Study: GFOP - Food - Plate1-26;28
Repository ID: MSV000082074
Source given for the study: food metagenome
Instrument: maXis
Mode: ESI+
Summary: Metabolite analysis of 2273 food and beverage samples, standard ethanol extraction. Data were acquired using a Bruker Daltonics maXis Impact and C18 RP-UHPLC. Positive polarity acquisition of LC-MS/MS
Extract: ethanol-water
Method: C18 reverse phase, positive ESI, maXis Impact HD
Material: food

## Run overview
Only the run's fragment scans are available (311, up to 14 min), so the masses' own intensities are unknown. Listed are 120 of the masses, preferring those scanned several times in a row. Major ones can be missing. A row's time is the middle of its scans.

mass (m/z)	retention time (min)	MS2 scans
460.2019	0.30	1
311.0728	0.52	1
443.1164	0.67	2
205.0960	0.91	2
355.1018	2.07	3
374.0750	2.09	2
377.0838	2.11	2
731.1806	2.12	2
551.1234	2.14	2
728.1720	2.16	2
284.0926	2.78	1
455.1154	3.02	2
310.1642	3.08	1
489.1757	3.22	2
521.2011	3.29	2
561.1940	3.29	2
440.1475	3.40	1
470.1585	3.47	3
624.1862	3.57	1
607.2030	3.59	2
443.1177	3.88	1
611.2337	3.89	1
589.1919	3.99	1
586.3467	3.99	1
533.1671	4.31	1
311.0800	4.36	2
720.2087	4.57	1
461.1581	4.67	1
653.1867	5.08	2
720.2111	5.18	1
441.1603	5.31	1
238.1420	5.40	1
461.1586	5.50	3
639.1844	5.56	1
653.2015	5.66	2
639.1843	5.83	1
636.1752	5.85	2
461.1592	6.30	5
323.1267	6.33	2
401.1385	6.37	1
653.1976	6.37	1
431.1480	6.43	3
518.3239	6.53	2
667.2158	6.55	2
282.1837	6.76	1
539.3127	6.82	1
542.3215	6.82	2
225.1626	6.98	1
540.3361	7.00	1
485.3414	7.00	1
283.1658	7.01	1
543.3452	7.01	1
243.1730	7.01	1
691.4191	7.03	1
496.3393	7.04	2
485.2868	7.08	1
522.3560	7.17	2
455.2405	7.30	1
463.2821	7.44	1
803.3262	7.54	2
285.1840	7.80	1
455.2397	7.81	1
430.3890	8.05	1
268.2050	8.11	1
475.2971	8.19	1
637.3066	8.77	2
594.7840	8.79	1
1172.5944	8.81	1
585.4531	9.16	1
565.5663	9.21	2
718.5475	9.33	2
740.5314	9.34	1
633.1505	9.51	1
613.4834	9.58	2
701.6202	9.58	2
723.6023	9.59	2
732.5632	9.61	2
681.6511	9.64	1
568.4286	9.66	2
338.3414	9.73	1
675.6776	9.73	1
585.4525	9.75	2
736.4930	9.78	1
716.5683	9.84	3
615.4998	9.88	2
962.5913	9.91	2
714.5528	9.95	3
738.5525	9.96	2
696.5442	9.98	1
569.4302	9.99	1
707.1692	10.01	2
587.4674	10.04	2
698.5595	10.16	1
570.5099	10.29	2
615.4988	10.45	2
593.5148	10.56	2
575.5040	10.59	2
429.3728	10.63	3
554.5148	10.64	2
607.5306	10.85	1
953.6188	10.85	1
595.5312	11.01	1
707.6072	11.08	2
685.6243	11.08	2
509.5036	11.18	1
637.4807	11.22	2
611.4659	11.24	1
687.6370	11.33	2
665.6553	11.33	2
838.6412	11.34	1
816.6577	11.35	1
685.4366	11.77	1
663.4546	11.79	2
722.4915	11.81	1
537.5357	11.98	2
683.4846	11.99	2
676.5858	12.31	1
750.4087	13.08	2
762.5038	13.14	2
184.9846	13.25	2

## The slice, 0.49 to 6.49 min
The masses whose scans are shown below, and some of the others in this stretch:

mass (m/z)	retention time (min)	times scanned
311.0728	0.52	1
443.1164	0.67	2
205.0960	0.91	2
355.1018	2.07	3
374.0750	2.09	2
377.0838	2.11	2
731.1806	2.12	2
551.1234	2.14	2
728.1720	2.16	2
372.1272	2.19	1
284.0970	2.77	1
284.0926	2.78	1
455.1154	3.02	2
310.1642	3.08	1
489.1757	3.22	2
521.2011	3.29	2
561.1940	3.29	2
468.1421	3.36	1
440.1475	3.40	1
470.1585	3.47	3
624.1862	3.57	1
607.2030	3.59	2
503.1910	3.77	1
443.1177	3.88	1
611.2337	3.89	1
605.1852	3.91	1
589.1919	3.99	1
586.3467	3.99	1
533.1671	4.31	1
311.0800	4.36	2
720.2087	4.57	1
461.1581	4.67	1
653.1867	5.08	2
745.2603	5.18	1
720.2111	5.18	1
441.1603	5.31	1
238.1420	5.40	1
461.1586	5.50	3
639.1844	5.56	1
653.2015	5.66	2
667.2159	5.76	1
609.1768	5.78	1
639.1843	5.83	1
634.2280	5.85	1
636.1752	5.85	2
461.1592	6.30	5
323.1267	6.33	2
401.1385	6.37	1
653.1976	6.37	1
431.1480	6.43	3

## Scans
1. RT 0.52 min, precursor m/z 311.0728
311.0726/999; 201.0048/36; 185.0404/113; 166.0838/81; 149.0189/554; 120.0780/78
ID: Ion C12H16NaO8+, likely [M+Na]+ of C12H16O8; structure open. Estimated probability 0.90.
Structure candidates for C12H16O8 [M+Na]+, most likely first:
  Cc1occc(=O)c1OC1OC(CO)C(O)C(O)C1O: 0.35
  Glucosylisomaltol, CC(=O)c1occc1OC1OC(CO)C(O)C(O)C1O: 0.08
  4-(beta-d-glucopyranosyloxy)-6-methyl-2h-pyran-2-one, Cc1cc(OC2OC(CO)C(O)C(O)C2O)cc(=O)o1: 0.05
  something else: 0.52
Peak formulas, by exact mass:
  311.0726 = precursor
  185.0404 = C6H10NaO5+ (loss of C6H6O3)
  149.0189 = C6H6NaO3+ (loss of C6H10O5)

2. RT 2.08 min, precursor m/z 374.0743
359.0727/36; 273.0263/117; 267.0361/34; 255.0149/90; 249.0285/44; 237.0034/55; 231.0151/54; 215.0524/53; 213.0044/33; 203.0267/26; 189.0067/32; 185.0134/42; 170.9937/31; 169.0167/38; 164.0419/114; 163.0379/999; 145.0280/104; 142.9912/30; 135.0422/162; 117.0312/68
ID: Ranked ion formulas (unconfirmed): C13H17N3O8P+, score 0.27.

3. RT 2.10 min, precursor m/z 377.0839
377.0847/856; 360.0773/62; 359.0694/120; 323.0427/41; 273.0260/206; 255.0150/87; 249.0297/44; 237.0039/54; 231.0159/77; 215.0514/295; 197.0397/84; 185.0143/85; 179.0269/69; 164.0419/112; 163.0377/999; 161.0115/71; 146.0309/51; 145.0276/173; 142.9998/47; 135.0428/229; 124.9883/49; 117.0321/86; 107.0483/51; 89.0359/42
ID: Formula C16H18O9, ion [M+Na]+. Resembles Chlorogenic Acid (O=C(C=Cc1ccc(O)c(O)c1)OC1CC(O)(C(=O)O)CC(O)C1O) but not peak for peak; possibly an isomer. (Organic oxygen compounds / Organooxygen compounds).
Peak formulas, by exact mass:
  377.0847 = precursor
  215.0514 = C7H12NaO6+ (loss of C9H6O3)
  197.0397 = C7H10NaO5+ (loss of C9H8O4)
  163.0377 = C9H7O3+
  145.0276 = C9H5O2+
  135.0428 = C8H7O2+
  117.0321 = C8H5O+

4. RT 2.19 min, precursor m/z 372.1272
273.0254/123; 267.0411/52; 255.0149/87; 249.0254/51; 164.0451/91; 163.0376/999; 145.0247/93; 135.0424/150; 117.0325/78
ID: Appears at about the same time as scan 3, and together they fit one molecule, C16H18O9, as [M+Na]+ there and [M+NH4]+ here. That would make the ion C16H22NO9+.
Structure candidates for C16H18O9 [M+NH4]+, most likely first:
  Chlorogenic Acid, O=C(C=Cc1ccc(O)c(O)c1)OC1CC(O)(C(=O)O)CC(O)C1O: 0.10
  something else: 0.90
Peak formulas, by exact mass:
  163.0376 = C9H7O3+
  135.0424 = C8H7O2+
  117.0325 = C8H5O+

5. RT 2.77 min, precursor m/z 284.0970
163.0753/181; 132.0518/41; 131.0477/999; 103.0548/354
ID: Ion formula C13H18NO4S+; adduct and structure open. Estimated probability 1.00. Likely class: Carboxylic acids and derivatives.
Peak formulas, by exact mass:
  163.0753 = C10H11O2+ (loss of C3H7NO2S)
  131.0477 = C9H7O+ (loss of C4H11NO3S)
  103.0548 = C8H7+ (loss of C5H11NO4S)

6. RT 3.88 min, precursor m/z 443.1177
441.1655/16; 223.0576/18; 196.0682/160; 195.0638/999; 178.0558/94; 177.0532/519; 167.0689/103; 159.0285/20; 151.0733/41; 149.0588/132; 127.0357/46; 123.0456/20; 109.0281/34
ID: Ion C19H23O12+, likely [M+H]+ of C19H22O12; structure open. Estimated probability 0.85.
Structure candidates for C19H22O12 [M+H]+, most likely first:
  C=CC1C2=CCOC(=O)C2=COC1OC1OC(COC(=O)CC(=O)O)C(O)C(O)C1O (in silico): 0.20
  something else: 0.80
Peak formulas, by exact mass:
  195.0638 = C10H11O4+
  177.0532 = C10H9O3+
  167.0689 = C9H11O3+
  151.0733 = C9H11O2+
  149.0588 = C9H9O2+

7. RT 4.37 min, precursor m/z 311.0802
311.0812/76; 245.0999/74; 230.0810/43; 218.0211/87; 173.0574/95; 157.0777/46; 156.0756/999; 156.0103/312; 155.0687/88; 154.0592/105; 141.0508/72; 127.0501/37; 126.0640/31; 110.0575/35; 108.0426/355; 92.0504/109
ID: [M+H]+ of C12H14N4O4S, probably Sulfadimethoxine, COc1cc(NS(=O)(=O)c2ccc(N)cc2)nc(OC)n1. Estimated probability 0.78. Likely class: Benzene and substituted derivatives.
Structure candidates for C12H14N4O4S [M+H]+, most likely first:
  Sulfadimethoxine, COc1cc(NS(=O)(=O)c2ccc(N)cc2)nc(OC)n1: 0.78
  sulphamoprine, COc1cc(OC)nc(NS(=O)(=O)c2ccc(N)cc2)n1: 0.09
  Sulfadoxine, COc1ncnc(NS(=O)(=O)c2ccc(N)cc2)c1OC: 0.05
  something else: 0.08
Peak formulas, by exact mass:
  311.0812 = precursor
  245.0999 = C12H13N4O2+ (loss of H2O2S)
  218.0211 = C6H8N3O4S+ (loss of C6H7N)
  156.0756 = C6H10N3O2+ (loss of C6H5NO2S)
  156.0103 = C6H6NO2S+ (loss of C6H9N3O2)
  155.0687 = C8H11O3+ (loss of C4H4N4OS)
  154.0592 = C6H8N3O2+ (loss of C6H7NO2S)
  92.0504 = C6H6N+

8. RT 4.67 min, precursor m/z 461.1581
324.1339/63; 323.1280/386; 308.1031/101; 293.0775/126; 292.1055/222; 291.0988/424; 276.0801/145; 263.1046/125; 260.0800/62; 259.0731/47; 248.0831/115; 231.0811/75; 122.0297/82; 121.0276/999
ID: Ion C27H25O7+, likely [M+H]+ of C27H24O7; structure open. Estimated probability 0.82.
Peak formulas, by exact mass:
  323.1280 = C20H19O4+ (loss of C7H6O3)
  293.0775 = C18H13O4+ (loss of C9H12O3)
  291.0988 = C19H15O3+ (loss of C8H10O4)
  263.1046 = C18H15O2+ (loss of C9H10O5)
  259.0731 = C18H11O2+
  231.0811 = C17H11O+
  121.0276 = C7H5O2+

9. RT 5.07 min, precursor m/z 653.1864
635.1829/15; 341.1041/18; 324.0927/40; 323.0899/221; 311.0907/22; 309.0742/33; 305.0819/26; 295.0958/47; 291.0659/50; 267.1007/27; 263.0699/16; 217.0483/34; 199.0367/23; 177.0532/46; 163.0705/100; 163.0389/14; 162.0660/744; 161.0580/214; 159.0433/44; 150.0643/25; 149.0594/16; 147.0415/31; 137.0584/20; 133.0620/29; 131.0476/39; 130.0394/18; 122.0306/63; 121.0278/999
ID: Ion formula probably C33H33O14+. Estimated probability 0.80.
Peak formulas, by exact mass:
  323.0899 = C19H15O5+
  295.0958 = C18H15O4+
  291.0659 = C18H11O4+
  177.0532 = C10H9O3+
  161.0580 = C10H9O2+
  159.0433 = C10H7O2+
  121.0278 = C7H5O2+

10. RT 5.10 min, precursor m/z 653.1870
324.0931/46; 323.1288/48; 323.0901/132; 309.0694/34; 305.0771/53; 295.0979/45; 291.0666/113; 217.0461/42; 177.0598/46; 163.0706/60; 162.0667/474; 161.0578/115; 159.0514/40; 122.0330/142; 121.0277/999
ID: Ion formula probably C33H33O14+. Estimated probability 0.80.
Peak formulas, by exact mass:
  323.0901 = C19H15O5+
  305.0771 = C19H13O4+
  295.0979 = C11H19O9+
  291.0666 = C11H15O9+
  217.0461 = C12H9O4+
  161.0578 = C10H9O2+
  121.0277 = C7H5O2+

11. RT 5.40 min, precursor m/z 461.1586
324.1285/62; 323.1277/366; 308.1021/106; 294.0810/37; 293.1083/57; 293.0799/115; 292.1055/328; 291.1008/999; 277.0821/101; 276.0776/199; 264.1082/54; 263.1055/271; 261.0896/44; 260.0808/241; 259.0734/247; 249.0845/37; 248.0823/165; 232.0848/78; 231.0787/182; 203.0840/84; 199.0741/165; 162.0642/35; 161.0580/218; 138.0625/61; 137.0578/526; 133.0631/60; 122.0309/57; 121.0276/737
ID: Ion C27H25O7+, likely [M+H]+ of C27H24O7; structure open. Estimated probability 0.80.
Peak formulas, by exact mass:
  323.1277 = C20H19O4+ (loss of C7H6O3)
  293.0799 = C18H13O4+ (loss of C9H12O3)
  291.1008 = C19H15O3+ (loss of C8H10O4)
  277.0821 = C18H13O3+ (loss of C9H12O4)
  263.1055 = C18H15O2+ (loss of C9H10O5)
  261.0896 = C18H13O2+
  259.0734 = C18H11O2+
  231.0787 = C17H11O+
  203.0840 = C16H11+
  199.0741 = C13H11O2+
  161.0580 = C10H9O2+
  137.0578 = C8H9O2+
  133.0631 = C9H9O+
  121.0276 = C7H5O2+

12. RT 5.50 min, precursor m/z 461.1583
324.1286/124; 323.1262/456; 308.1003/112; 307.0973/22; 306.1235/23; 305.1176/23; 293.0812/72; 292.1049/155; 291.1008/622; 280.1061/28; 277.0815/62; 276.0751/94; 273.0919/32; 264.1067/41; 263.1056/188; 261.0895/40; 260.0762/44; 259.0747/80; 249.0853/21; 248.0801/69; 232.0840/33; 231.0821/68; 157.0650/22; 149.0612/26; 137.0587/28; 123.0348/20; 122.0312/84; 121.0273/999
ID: Ion C27H25O7+, likely [M+H]+ of C27H24O7; structure open. Estimated probability 0.82.
Peak formulas, by exact mass:
  323.1262 = C20H19O4+ (loss of C7H6O3)
  293.0812 = C18H13O4+ (loss of C9H12O3)
  291.1008 = C19H15O3+ (loss of C8H10O4)
  277.0815 = C18H13O3+ (loss of C9H12O4)
  263.1056 = C18H15O2+ (loss of C9H10O5)
  261.0895 = C18H13O2+
  259.0747 = C18H11O2+
  121.0273 = C7H5O2+

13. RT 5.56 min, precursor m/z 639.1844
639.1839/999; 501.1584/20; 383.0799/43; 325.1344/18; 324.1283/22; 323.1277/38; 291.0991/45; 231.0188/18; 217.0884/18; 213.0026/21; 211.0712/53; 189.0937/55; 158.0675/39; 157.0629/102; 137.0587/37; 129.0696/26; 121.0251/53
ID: Small ions: 129.0696 C10H9+. Ranked ion formulas (unconfirmed): C28H35N2O13S+, score 0.11.

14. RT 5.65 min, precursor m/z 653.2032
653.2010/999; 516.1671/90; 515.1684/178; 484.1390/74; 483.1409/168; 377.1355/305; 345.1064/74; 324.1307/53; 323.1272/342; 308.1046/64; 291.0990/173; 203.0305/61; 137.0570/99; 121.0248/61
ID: Ranked ion formulas (unconfirmed): C28H38NaO16+, score 0.22.

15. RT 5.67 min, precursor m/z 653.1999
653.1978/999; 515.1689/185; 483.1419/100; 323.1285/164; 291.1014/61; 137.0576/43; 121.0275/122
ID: Ranked ion formulas (unconfirmed): C37H33O11+, score 0.18.

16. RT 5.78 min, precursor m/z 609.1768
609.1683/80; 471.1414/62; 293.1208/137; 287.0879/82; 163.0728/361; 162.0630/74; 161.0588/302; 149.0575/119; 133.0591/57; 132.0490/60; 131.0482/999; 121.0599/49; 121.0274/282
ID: Ranked ion formulas (unconfirmed): C23H33N2O17+, score 0.11.

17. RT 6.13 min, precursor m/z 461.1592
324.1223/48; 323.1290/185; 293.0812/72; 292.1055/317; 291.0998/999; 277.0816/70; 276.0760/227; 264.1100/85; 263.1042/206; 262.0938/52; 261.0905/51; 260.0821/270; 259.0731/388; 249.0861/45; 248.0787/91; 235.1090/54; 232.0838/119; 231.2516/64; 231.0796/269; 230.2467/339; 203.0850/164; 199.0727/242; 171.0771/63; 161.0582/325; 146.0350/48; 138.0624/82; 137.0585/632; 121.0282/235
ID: Ion C27H25O7+, likely [M+H]+ of C27H24O7; structure open. Estimated probability 0.75.
Peak formulas, by exact mass:
  323.1290 = C20H19O4+ (loss of C7H6O3)
  293.0812 = C18H13O4+ (loss of C9H12O3)
  291.0998 = C19H15O3+ (loss of C8H10O4)
  263.1042 = C18H15O2+ (loss of C9H10O5)
  261.0905 = C18H13O2+
  259.0731 = C18H11O2+
  235.1090 = C17H15O+
  231.0796 = C17H11O+
  203.0850 = C16H11+
  199.0727 = C13H11O2+
  161.0582 = C10H9O2+
  137.0585 = C8H9O2+
  121.0282 = C7H5O2+

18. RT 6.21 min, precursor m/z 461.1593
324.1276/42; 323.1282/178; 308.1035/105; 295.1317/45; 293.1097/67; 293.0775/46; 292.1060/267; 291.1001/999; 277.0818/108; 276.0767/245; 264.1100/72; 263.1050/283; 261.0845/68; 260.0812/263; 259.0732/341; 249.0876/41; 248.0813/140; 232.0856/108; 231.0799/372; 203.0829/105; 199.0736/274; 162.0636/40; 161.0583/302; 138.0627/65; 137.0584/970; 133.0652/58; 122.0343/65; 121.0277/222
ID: Ion C27H25O7+, likely [M+H]+ of C27H24O7; structure open. Estimated probability 0.76.
Peak formulas, by exact mass:
  323.1282 = C20H19O4+ (loss of C7H6O3)
  295.1317 = C19H19O3+ (loss of C8H6O4)
  293.0775 = C18H13O4+ (loss of C9H12O3)
  291.1001 = C19H15O3+ (loss of C8H10O4)
  263.1050 = C18H15O2+ (loss of C9H10O5)
  259.0732 = C18H11O2+
  249.0876 = C17H13O2+
  231.0799 = C17H11O+
  203.0829 = C16H11+
  199.0736 = C13H11O2+
  161.0583 = C10H9O2+
  137.0584 = C8H9O2+
  133.0652 = C9H9O+
  121.0277 = C7H5O2+

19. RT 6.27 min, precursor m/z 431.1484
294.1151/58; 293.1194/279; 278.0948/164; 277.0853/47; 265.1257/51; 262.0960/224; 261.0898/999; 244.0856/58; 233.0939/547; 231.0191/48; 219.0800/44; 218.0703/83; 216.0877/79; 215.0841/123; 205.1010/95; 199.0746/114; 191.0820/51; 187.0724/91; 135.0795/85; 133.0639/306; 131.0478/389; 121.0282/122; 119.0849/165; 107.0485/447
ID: Ion C26H23O6+, likely [M+H]+ of C26H22O6; structure open. Estimated probability 0.76.
Peak formulas, by exact mass:
  277.0853 = C18H13O3+ (loss of C8H10O3)
  261.0898 = C18H13O2+ (loss of C8H10O4)
  233.0939 = C17H13O+ (loss of C9H10O5)
  219.0800 = C16H11O+
  215.0841 = C17H11+
  205.1010 = C16H13+
  199.0746 = C13H11O2+
  187.0724 = C12H11O2+
  135.0795 = C9H11O+
  133.0639 = C9H9O+
  131.0478 = C9H7O+
  121.0282 = C7H5O2+
  119.0849 = C9H11+
  107.0485 = C7H7O+

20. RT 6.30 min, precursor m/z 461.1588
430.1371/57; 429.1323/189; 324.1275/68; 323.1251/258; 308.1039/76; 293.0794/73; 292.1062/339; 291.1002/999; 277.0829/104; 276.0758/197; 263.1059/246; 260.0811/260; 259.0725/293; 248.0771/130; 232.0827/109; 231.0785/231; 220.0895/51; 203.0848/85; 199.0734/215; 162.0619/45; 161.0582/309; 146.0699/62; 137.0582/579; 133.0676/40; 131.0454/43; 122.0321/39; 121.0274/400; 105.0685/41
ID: Ion C27H25O7+, likely [M+H]+ of C27H24O7; structure open. Estimated probability 0.75.
Peak formulas, by exact mass:
  429.1323 = C26H21O6+ (loss of CH4O)
  323.1251 = C20H19O4+ (loss of C7H6O3)
  293.0794 = C18H13O4+ (loss of C9H12O3)
  291.1002 = C19H15O3+ (loss of C8H10O4)
  277.0829 = C18H13O3+ (loss of C9H12O4)
  263.1059 = C18H15O2+ (loss of C9H10O5)
  259.0725 = C18H11O2+
  231.0785 = C17H11O+
  203.0848 = C16H11+
  199.0734 = C13H11O2+
  161.0582 = C10H9O2+
  137.0582 = C8H9O2+
  121.0274 = C7H5O2+
  105.0685 = C8H9+

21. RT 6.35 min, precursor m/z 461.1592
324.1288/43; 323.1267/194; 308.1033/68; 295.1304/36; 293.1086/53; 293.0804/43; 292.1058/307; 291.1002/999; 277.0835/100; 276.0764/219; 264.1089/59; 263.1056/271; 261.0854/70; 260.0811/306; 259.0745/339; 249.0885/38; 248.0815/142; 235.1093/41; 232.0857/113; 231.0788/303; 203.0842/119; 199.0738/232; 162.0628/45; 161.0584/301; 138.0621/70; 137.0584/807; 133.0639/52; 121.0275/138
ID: Ion C27H25O7+, likely [M+H]+ of C27H24O7; structure open. Estimated probability 0.76.
Peak formulas, by exact mass:
  323.1267 = C20H19O4+ (loss of C7H6O3)
  293.0804 = C18H13O4+ (loss of C9H12O3)
  291.1002 = C19H15O3+ (loss of C8H10O4)
  277.0835 = C18H13O3+ (loss of C9H12O4)
  263.1056 = C18H15O2+ (loss of C9H10O5)
  259.0745 = C18H11O2+
  235.1093 = C17H15O+
  231.0788 = C17H11O+
  203.0842 = C16H11+
  199.0738 = C13H11O2+
  161.0584 = C10H9O2+
  137.0584 = C8H9O2+
  133.0639 = C9H9O+
  121.0275 = C7H5O2+

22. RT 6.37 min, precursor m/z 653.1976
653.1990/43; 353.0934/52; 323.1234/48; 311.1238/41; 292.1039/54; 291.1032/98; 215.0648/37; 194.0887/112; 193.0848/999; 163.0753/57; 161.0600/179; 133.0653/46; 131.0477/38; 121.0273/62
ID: Ranked ion formulas (unconfirmed): C35H34NaO11+, score 0.08.

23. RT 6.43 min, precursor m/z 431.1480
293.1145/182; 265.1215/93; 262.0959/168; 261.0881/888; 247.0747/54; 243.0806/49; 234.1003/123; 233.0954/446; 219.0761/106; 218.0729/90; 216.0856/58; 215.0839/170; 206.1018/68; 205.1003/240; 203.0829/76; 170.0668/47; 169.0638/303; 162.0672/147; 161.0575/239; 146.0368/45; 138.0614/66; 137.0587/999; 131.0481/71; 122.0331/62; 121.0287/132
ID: Ion C26H23O6+, likely [M+H]+ of C26H22O6; structure open. Estimated probability 0.80.
Structure candidates for C26H22O6 [M+H]+, most likely first:
  C=C1c2cc(C=CCOC(=O)c3ccc(O)cc3)ccc2OC1c1ccc(O)c(OC)c1 (in silico): 0.13
  something else: 0.87
Peak formulas, by exact mass:
  293.1145 = C19H17O3+ (loss of C7H6O3)
  265.1215 = C18H17O2+ (loss of C8H6O4)
  261.0881 = C18H13O2+ (loss of C8H10O4)
  247.0747 = C17H11O2+ (loss of C9H12O4)
  243.0806 = C18H11O+ (loss of C8H12O5)
  233.0954 = C17H13O+ (loss of C9H10O5)
  215.0839 = C17H11+
  205.1003 = C16H13+
  203.0829 = C16H11+
  169.0638 = C12H9O+
  161.0575 = C10H9O2+
  137.0587 = C8H9O2+
  131.0481 = C9H7O+
  121.0287 = C7H5O2+

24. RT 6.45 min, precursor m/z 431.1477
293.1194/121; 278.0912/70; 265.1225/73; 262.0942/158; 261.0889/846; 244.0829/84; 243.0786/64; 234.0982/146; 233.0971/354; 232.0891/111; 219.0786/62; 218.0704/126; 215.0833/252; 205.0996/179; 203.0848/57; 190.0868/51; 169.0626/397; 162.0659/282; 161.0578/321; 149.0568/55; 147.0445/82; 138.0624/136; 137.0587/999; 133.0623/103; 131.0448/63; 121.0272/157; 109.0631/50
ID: Ion C26H23O6+, likely [M+H]+ of C26H22O6; structure open. Estimated probability 0.80.
Structure candidates for C26H22O6 [M+H]+, most likely first:
  C=C1c2cc(C=CCOC(=O)c3ccc(O)cc3)ccc2OC1c1ccc(O)c(OC)c1 (in silico): 0.13
  something else: 0.87
Peak formulas, by exact mass:
  265.1225 = C18H17O2+ (loss of C8H6O4)
  261.0889 = C18H13O2+ (loss of C8H10O4)
  243.0786 = C18H11O+ (loss of C8H12O5)
  219.0786 = C16H11O+
  215.0833 = C17H11+
  205.0996 = C16H13+
  203.0848 = C16H11+
  169.0626 = C12H9O+
  161.0578 = C10H9O2+
  147.0445 = C9H7O2+
  137.0587 = C8H9O2+
  121.0272 = C7H5O2+
  109.0631 = C7H9O+

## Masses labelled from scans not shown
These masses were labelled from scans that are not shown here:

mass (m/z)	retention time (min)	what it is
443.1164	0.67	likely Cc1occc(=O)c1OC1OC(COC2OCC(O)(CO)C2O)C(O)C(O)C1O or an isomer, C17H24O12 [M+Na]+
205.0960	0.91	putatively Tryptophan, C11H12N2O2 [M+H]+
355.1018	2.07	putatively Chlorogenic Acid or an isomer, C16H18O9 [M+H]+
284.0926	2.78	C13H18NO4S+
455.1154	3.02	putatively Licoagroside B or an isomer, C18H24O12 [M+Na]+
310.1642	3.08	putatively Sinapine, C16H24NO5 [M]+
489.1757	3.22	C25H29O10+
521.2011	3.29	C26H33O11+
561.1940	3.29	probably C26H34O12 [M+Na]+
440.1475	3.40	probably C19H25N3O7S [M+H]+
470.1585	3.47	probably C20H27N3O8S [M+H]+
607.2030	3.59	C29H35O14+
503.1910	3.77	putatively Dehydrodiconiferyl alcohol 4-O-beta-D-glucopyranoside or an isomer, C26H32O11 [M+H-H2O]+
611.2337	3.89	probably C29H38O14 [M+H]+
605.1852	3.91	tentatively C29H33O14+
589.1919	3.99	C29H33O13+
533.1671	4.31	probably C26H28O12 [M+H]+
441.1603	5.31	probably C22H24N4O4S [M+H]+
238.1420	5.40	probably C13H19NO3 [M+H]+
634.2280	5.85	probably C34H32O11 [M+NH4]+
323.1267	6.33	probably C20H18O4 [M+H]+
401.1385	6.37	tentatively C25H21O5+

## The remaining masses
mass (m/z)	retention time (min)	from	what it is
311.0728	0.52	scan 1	probably C12H16O8 [M+Na]+
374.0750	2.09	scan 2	unknown
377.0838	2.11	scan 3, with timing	probably [M+Na]+ of the molecule that gives 355.1018 (putatively Chlorogenic Acid or an isomer)
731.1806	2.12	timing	probably [2M+Na]+ of the molecule that gives 355.1018 (putatively Chlorogenic Acid or an isomer)
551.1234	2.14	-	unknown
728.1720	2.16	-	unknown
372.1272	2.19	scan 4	probably C16H18O9 [M+NH4]+
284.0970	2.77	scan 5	C13H18NO4S+
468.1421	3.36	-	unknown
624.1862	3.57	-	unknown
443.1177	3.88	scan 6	probably C19H22O12 [M+H]+
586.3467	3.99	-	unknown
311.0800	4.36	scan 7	likely Sulfadimethoxine, C12H14N4O4S [M+H]+, often an added standard
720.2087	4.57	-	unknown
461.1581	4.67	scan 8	probably C27H24O7 [M+H]+
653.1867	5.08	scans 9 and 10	tentatively C33H33O14+
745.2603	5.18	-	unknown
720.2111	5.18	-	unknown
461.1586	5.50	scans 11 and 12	probably C27H24O7 [M+H]+
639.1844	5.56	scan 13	unknown
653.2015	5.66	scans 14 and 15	unknown
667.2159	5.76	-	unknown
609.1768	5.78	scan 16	unknown
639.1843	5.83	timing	probably [M+Na]+ of the molecule that gives 634.2280 (C34H32O11)
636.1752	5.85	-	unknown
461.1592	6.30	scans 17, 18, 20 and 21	probably C27H24O7 [M+H]+
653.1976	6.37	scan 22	unknown
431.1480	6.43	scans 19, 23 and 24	probably C26H22O6 [M+H]+

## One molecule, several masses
- At 2.07 min, 3 masses probably come from one molecule, putatively Chlorogenic Acid or an isomer (C16H18O9): 355.1018 [M+H]+, 377.0838 [M+Na]+ and 731.1806 [2M+Na]+.
- At 5.85 min, 2 masses probably come from one molecule, C34H32O11: 634.2280 [M+NH4]+ and 639.1843 [M+Na]+.